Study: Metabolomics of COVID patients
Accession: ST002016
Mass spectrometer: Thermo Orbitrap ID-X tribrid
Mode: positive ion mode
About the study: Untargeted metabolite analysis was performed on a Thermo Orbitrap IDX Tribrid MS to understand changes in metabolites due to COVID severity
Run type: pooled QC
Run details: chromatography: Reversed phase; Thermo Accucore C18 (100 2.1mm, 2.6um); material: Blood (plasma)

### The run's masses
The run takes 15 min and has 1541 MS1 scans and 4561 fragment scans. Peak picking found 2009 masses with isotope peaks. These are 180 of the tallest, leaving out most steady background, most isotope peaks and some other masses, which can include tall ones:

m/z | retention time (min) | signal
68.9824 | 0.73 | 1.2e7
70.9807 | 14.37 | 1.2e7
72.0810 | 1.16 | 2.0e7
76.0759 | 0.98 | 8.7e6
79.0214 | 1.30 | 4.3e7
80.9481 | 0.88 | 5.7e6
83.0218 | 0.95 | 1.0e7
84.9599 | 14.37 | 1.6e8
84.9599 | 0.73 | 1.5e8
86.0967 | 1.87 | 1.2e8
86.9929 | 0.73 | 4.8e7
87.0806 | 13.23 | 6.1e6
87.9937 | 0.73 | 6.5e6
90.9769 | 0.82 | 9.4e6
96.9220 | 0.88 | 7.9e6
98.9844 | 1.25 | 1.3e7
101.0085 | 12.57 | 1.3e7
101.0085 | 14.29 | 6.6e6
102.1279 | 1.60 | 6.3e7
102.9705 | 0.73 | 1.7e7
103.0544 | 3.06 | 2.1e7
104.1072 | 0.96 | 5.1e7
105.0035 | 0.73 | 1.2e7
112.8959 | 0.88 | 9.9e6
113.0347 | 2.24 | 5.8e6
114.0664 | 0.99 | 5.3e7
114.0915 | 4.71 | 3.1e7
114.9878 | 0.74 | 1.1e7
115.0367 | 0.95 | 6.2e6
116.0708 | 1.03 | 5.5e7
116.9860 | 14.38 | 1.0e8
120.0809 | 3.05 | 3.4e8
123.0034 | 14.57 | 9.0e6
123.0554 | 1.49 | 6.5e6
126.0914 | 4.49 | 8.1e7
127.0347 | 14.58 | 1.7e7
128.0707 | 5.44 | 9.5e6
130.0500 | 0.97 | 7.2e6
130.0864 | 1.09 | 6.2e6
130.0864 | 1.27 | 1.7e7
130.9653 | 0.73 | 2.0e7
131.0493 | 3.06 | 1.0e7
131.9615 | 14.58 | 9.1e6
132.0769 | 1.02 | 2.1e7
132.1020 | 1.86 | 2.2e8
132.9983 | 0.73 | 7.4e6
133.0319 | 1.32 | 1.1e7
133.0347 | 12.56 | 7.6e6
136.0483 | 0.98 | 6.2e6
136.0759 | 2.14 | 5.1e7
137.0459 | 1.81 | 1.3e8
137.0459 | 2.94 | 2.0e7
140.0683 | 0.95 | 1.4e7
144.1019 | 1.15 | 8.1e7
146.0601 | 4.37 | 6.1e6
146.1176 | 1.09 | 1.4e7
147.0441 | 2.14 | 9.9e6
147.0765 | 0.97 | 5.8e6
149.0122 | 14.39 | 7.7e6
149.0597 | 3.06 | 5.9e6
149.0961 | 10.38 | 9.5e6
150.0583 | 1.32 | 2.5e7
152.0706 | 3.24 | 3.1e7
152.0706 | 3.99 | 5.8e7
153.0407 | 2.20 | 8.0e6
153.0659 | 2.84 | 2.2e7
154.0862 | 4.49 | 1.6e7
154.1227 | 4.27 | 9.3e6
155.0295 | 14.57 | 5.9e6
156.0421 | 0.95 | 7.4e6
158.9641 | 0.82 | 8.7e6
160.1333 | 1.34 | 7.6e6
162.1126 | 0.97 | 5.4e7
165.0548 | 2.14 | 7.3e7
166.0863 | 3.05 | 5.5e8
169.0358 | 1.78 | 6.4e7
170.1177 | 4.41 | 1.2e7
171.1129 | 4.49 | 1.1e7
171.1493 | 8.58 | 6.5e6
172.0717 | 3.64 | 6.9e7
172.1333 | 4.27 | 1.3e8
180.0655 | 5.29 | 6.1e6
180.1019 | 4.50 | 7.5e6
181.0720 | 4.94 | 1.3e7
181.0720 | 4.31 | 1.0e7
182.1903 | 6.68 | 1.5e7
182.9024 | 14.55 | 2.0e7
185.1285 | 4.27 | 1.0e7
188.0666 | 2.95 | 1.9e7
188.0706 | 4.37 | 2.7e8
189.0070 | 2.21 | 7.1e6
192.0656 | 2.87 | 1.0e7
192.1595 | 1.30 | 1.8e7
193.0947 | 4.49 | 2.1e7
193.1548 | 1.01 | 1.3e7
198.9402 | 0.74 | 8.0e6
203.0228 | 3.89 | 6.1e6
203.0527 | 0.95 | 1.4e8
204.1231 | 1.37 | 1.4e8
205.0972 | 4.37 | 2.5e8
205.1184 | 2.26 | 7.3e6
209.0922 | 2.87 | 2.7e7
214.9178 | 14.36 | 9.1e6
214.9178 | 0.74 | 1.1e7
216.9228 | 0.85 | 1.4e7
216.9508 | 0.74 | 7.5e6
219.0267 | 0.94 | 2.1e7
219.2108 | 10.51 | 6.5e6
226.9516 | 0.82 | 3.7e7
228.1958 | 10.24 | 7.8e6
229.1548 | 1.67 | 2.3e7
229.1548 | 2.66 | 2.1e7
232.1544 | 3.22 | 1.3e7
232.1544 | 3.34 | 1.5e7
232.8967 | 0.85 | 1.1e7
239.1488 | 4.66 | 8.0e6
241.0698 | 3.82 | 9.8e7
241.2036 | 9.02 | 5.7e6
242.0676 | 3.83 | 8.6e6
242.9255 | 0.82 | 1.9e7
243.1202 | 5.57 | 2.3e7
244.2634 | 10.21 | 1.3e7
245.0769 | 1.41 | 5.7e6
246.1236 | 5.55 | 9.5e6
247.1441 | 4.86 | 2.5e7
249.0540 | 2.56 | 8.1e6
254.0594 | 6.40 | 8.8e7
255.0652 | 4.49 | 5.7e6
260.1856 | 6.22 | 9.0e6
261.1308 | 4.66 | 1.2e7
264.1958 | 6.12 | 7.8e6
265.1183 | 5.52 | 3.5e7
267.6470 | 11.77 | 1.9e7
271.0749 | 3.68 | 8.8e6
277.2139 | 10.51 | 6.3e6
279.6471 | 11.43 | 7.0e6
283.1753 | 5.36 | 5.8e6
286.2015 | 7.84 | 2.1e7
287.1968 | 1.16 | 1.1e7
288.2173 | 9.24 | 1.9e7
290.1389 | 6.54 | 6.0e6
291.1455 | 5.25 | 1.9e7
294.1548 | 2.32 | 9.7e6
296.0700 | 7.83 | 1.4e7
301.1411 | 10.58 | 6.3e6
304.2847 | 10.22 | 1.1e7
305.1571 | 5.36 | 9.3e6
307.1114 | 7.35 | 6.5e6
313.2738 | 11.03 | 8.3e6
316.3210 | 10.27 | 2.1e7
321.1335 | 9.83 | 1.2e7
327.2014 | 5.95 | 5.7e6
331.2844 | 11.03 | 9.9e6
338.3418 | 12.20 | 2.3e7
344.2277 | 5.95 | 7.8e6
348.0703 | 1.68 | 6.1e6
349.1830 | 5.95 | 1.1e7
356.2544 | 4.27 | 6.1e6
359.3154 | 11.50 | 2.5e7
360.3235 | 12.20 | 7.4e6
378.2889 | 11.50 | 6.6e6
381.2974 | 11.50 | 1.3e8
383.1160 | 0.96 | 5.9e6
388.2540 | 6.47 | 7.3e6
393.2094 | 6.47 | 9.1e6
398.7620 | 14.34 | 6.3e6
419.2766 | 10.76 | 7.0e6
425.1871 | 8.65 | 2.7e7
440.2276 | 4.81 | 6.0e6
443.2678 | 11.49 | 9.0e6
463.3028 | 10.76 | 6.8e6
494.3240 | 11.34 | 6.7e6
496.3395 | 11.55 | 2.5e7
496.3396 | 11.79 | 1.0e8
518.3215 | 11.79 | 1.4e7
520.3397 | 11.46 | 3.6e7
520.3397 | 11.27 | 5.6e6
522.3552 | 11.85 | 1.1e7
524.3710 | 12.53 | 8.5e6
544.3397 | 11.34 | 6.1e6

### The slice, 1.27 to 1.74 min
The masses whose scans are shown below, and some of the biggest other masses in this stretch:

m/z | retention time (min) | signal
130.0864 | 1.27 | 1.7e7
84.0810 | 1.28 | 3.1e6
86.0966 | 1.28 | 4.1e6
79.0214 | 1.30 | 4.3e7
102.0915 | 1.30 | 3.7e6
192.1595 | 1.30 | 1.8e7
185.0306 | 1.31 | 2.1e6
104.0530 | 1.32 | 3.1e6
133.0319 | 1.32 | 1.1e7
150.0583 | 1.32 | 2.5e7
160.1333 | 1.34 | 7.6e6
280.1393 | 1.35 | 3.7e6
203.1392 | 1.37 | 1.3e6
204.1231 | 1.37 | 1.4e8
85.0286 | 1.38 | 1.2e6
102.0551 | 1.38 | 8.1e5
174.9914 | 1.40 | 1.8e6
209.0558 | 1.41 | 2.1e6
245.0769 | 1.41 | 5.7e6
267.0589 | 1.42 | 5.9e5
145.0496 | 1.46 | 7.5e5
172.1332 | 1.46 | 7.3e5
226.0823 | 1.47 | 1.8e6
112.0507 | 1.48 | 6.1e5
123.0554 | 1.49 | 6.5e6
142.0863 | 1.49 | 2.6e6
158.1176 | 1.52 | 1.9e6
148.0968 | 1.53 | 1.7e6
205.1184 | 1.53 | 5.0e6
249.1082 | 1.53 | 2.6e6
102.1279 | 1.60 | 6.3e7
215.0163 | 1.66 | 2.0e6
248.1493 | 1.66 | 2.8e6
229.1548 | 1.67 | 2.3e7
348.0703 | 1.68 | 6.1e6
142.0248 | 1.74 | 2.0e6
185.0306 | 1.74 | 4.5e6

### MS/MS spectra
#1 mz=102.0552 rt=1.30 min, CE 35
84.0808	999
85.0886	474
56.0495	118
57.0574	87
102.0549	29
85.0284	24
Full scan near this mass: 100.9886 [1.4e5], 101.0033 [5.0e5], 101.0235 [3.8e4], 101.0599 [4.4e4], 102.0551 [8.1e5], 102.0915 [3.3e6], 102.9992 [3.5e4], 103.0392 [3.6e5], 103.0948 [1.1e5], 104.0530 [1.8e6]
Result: Ion formula C4H8NO2+; adduct and structure open. A better scan would help confirm this. Much of the strong signal is not assigned to this ion. The spectrum may be mixed.

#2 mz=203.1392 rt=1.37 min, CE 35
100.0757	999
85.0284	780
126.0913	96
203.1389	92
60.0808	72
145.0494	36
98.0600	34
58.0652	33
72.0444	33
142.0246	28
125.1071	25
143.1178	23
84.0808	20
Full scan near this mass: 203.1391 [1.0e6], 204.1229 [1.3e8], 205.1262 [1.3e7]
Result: Ion formula C9H19N2O3+; adduct and structure open.
Peak assignments: 60.0808: C3H10N+; 85.0284: C4H5O2+; 100.0757: C5H10NO+; 126.0913: C7H12NO+ (loss of C2H7NO2); 203.1389: C9H19N2O3+ precursor

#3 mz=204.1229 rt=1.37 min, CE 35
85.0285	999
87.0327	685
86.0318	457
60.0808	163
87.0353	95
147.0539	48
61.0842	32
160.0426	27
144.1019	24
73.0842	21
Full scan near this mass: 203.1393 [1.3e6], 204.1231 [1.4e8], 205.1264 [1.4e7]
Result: Ion formula C9H18NO4+; adduct and structure open.
Peak assignments: 60.0808: C3H10N+; 85.0285: C4H5O2+

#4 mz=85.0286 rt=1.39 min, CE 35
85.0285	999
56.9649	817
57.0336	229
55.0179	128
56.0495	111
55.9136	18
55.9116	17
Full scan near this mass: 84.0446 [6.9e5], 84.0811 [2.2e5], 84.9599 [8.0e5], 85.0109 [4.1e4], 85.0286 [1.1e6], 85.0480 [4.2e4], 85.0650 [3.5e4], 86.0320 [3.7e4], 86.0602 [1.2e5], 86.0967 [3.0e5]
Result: Appears at about the same time as scan 2, which has this ion among its fragments, so it may be a piece formed before the scan. Without that clue: Likely formula C4H4O2 ([M+H]+, ion C4H5O2+).

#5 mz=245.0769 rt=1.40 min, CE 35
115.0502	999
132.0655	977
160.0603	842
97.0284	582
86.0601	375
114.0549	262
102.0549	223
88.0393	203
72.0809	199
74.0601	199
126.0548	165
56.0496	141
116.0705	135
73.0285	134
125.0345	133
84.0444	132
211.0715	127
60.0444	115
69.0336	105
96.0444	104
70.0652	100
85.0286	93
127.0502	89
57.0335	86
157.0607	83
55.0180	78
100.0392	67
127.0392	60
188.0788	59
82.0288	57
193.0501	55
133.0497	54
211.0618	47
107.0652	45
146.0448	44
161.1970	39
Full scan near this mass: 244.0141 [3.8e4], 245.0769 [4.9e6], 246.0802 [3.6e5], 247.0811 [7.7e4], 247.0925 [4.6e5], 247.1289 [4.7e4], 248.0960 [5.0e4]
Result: Likely formula C9H12N2O6 ([M+H]+, ion C9H13N2O6+).
Peak assignments: 55.0180: C3H3O+; 56.0496: C3H6N+; 57.0335: C3H5O+; 60.0444: C2H6NO+; 69.0336: C4H5O+; 70.0652: C4H8N+; 72.0809: C4H10N+; 73.0285: C3H5O2+; 74.0601: C3H8NO+; 82.0288: C4H4NO+; 84.0444: C4H6NO+; 85.0286: C4H5O2+; 86.0601: C4H8NO+; 88.0393: C3H6NO2+; 96.0444: C5H6NO+; 97.0284: C5H5O2+; 100.0392: C4H6NO2+; 102.0549: C4H8NO2+; 114.0549: C5H8NO2+; 115.0502: C4H7N2O2+; 116.0705: C5H10NO2+; 125.0345: C5H5N2O2+; 126.0548: C6H8NO2+; 127.0392: C6H7O3+; 127.0502: C5H7N2O2+; 132.0655: C5H10NO3+; 133.0497: C5H9O4+; 146.0448: C5H8NO4+ (loss of C4H5NO2); 157.0607: C6H9N2O3+ (loss of C3H4O3); 160.0603: C6H10NO4+ (loss of C3H3NO2)

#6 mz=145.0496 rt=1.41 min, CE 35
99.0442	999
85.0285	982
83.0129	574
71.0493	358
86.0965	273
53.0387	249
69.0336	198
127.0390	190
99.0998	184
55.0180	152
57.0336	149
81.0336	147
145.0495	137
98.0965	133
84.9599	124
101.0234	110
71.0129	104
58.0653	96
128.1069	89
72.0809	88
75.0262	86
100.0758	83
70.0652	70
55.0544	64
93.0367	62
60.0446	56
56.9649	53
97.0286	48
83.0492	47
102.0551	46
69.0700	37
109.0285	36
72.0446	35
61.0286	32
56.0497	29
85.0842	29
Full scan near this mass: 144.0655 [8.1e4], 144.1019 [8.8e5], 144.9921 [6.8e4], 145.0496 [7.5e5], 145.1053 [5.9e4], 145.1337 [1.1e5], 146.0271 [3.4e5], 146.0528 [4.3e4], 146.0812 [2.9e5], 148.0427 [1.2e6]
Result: Losses from the precursor: H2O to 127.0390, CH2O2 to 99.0442, C2H4O2 to 85.0285, C2H2O3 to 71.0493. Fragments with one fitting formula: 127.0390 C6H7O3+, 101.0234 C4H5O3+, 99.0442 C5H7O2+, 85.0285 C4H5O2+, 83.0129 C4H3O2+, 81.0336 C5H5O+, 71.0493 C4H7O+, 71.0129 C3H3O2+, 69.0336 C4H5O+, 57.0336 C3H5O+, 55.0544 C4H7+, 55.0180 C3H3O+, 53.0387 C4H5+.

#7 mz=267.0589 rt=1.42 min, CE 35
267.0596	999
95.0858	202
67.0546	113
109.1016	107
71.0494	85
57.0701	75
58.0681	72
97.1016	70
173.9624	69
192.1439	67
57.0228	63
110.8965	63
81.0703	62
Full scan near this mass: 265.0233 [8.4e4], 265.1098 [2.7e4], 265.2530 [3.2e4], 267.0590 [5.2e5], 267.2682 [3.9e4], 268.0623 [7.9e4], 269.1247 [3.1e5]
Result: Appears at about the same time as scan 5, and the two masses fit one molecule, C9H12N2O6, as [M+H]+ there and [M+Na]+ here. Tentatively Pseudouridine, O=c1[nH]cc(C2OC(CO)C(O)C2O)c(=O)[nH]1 (C9H12N2O6, [M+Na]+). This ion alone may not settle the call.
Peak assignments: 57.0701: C4H9+; 67.0546: C5H7+; 71.0494: C4H7O+; 81.0703: C6H9+; 95.0858: C7H11+; 267.0596: C9H12N2NaO6+ precursor

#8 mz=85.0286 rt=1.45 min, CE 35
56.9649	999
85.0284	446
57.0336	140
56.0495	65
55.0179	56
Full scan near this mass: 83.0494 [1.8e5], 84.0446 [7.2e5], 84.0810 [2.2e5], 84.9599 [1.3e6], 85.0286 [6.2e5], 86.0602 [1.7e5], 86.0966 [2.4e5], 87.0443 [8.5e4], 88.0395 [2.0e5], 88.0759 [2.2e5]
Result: Comes out with scan 2, whose fragments include this mass, so it may be a piece broken off in the ion source. Without that clue: Ion formula C4H5O2+; adduct and structure open. A better scan would help confirm this. The spectrum may be mixed.

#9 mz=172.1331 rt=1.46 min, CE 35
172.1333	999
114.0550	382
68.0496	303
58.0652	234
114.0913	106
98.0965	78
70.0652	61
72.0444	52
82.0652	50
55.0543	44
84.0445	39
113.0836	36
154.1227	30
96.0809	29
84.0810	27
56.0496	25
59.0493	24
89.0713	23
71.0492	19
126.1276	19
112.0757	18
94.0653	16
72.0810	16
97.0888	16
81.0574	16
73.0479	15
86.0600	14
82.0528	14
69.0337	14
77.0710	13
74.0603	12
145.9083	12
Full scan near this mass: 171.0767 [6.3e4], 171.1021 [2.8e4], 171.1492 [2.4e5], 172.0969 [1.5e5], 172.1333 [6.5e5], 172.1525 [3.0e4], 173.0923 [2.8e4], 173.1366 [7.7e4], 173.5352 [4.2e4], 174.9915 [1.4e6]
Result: Ion formula C9H18NO2+; adduct and structure open.
Peak assignments: 55.0543: C4H7+; 56.0496: C3H6N+; 58.0652: C3H8N+; 59.0493: C3H7O+; 68.0496: C4H6N+; 70.0652: C4H8N+; 71.0492: C4H7O+; 72.0444: C3H6NO+; 72.0810: C4H10N+; 82.0652: C5H8N+ (loss of C4H10O2); 84.0445: C4H6NO+ (loss of C5H12O); 84.0810: C5H10N+ (loss of C4H8O2); 94.0653: C6H8N+; 96.0809: C6H10N+ (loss of C3H8O2); 98.0965: C6H12N+ (loss of C3H6O2); 112.0757: C6H10NO+ (loss of C3H8O); 114.0550: C5H8NO2+ (loss of C4H10); 114.0913: C6H12NO+ (loss of C3H6O); 126.1276: C8H16N+ (loss of CH2O2); 154.1227: C9H16NO+ (loss of H2O); 172.1333: C9H18NO2+ precursor

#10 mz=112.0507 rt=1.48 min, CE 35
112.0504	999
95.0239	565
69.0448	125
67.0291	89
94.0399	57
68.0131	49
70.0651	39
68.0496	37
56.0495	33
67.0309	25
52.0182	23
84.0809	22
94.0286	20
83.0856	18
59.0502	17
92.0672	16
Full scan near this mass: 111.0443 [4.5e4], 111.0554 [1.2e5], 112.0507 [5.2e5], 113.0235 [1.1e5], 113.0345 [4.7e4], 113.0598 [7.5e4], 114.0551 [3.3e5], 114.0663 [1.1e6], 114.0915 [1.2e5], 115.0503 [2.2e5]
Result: [M+H]+ of Cytosine (C4H5N3O); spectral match. Nc1ccnc(=O)[nH]1 Regioisomers cannot be ruled out by MS2.
Peak assignments: 52.0182: C3H2N+ (loss of CH4N2O); 67.0291: C3H3N2+ (loss of CH3NO); 68.0131: C3H2NO+ (loss of CH4N2); 69.0448: C3H5N2+ (loss of HNCO); 94.0399: C4H4N3+ (loss of H2O); 95.0239: C4H3N2O+ (loss of NH3); 112.0504: C4H6N3O+ precursor

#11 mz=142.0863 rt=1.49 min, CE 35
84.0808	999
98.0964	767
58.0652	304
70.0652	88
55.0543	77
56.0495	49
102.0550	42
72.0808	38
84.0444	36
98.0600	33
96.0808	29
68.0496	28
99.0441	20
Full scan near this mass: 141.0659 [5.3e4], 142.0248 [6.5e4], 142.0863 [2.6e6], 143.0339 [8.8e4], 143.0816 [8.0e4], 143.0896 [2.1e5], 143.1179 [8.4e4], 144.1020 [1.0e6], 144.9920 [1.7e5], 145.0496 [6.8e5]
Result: Tentative composition C7H12NO2+.
Peak assignments: 55.0543: C4H7+ (loss of C3H5NO2); 56.0495: C3H6N+ (loss of C4H6O2); 58.0652: C3H8N+ (loss of C4H4O2); 70.0652: C4H8N+ (loss of C3H4O2); 84.0808: C5H10N+ (loss of C2H2O2); 98.0964: C6H12N+ (loss of CO2); 102.0550: C4H8NO2+ (loss of C3H4)

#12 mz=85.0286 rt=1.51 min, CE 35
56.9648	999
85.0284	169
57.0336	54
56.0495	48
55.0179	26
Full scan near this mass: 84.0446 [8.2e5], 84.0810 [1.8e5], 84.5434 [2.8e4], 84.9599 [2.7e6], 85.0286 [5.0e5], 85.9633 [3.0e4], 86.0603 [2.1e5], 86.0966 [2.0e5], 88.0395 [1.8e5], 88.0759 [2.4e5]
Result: Comes out with scan 2, which has this ion among its fragments, so it may be a piece formed before the scan. Without that clue: Ion formula C4H5O2+; adduct and structure open. A better scan would help confirm this. Much of the strong signal is not assigned to this ion. The spectrum may be mixed.

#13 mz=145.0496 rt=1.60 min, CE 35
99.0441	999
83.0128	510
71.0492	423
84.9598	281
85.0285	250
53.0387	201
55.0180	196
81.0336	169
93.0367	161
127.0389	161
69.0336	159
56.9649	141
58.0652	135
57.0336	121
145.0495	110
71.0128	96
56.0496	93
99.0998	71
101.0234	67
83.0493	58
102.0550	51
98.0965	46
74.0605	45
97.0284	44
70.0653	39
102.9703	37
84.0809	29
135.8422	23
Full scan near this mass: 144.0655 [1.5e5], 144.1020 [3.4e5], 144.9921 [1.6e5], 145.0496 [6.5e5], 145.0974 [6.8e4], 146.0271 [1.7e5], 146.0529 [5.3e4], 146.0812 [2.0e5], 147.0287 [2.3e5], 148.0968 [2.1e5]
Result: Ion formula C6H9O4+; adduct and structure open.
Peak assignments: 53.0387: C4H5+ (loss of C2H4O4); 55.0180: C3H3O+ (loss of C3H6O3); 57.0336: C3H5O+ (loss of C3H4O3); 69.0336: C4H5O+ (loss of C2H4O3); 71.0128: C3H3O2+ (loss of C3H6O2); 71.0492: C4H7O+ (loss of C2H2O3); 81.0336: C5H5O+ (loss of CH2O2 + H2O); 83.0128: C4H3O2+ (loss of C2H6O2); 83.0493: C5H7O+ (loss of CH2O3); 85.0285: C4H5O2+ (loss of C2H4O2); 97.0284: C5H5O2+ (loss of CH4O2); 99.0441: C5H7O2+ (loss of CH2O2); 101.0234: C4H5O3+ (loss of C2H4O); 127.0389: C6H7O3+ (loss of H2O); 145.0495: C6H9O4+ precursor

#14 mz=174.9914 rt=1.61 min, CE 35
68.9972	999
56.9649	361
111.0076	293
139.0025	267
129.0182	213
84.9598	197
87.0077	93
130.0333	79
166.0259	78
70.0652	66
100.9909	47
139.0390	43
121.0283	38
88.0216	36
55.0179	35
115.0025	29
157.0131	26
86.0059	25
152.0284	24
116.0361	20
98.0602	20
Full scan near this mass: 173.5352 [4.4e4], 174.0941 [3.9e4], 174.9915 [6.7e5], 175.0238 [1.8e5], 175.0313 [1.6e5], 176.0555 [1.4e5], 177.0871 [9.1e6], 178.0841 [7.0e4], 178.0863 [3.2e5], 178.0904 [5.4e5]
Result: Fragments with one fitting formula: 129.0182 C5H5O4+, 111.0076 C5H3O3+, 87.0077 C3H3O3+.

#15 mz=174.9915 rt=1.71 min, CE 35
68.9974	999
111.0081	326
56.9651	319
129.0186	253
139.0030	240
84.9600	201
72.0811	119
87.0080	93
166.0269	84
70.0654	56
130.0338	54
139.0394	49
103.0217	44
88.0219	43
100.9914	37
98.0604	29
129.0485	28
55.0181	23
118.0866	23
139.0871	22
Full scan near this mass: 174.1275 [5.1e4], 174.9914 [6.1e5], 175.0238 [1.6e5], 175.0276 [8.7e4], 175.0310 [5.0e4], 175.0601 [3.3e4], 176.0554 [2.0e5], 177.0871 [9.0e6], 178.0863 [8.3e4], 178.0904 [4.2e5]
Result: Fragments with one fitting formula: 111.0081 C5H3O3+, 87.0080 C3H3O3+.

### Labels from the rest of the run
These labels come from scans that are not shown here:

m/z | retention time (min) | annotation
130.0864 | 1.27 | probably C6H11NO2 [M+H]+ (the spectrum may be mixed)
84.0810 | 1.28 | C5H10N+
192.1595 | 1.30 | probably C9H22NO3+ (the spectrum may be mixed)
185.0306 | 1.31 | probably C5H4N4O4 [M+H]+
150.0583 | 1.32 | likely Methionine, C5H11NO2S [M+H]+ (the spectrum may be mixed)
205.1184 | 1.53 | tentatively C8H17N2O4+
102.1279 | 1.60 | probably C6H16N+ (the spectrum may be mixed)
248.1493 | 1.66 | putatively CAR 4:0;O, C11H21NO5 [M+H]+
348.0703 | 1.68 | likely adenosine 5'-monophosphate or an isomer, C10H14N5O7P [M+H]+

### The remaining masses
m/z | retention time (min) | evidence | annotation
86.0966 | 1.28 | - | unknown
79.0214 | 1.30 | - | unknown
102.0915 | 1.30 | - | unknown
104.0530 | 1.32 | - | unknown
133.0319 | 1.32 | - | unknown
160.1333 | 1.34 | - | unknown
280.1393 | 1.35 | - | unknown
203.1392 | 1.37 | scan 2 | C9H19N2O3+
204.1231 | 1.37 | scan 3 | C9H18NO4+
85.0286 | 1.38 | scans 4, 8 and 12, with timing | C4H5O2+, probably an in-source fragment of the molecule that gives 204.1231 (C9H18NO4+)
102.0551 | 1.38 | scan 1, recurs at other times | probably C4H8NO2+ (the spectrum may be mixed) (perhaps background, or a peak's tail)
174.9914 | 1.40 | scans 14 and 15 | unknown
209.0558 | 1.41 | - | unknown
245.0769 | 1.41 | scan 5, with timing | probably [M+H]+ of the molecule that gives 267.0589 (tentatively Pseudouridine)
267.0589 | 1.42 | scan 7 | tentatively Pseudouridine, C9H12N2O6 [M+Na]+
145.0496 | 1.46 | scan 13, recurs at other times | C6H9O4+ (perhaps background, or a peak's tail)
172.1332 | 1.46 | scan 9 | C9H18NO2+
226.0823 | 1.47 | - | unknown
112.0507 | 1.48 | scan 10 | putatively Cytosine, C4H5N3O [M+H]+
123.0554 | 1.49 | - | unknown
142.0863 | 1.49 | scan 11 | tentatively C7H12NO2+
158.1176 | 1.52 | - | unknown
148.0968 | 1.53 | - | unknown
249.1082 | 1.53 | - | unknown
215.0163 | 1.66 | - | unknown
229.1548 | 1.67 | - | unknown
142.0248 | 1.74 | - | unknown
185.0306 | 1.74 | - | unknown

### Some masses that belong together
- At 1.42 min, 2 masses probably come from one molecule, tentatively Pseudouridine (C9H12N2O6): 267.0589 [M+Na]+ and 245.0769 [M+H]+.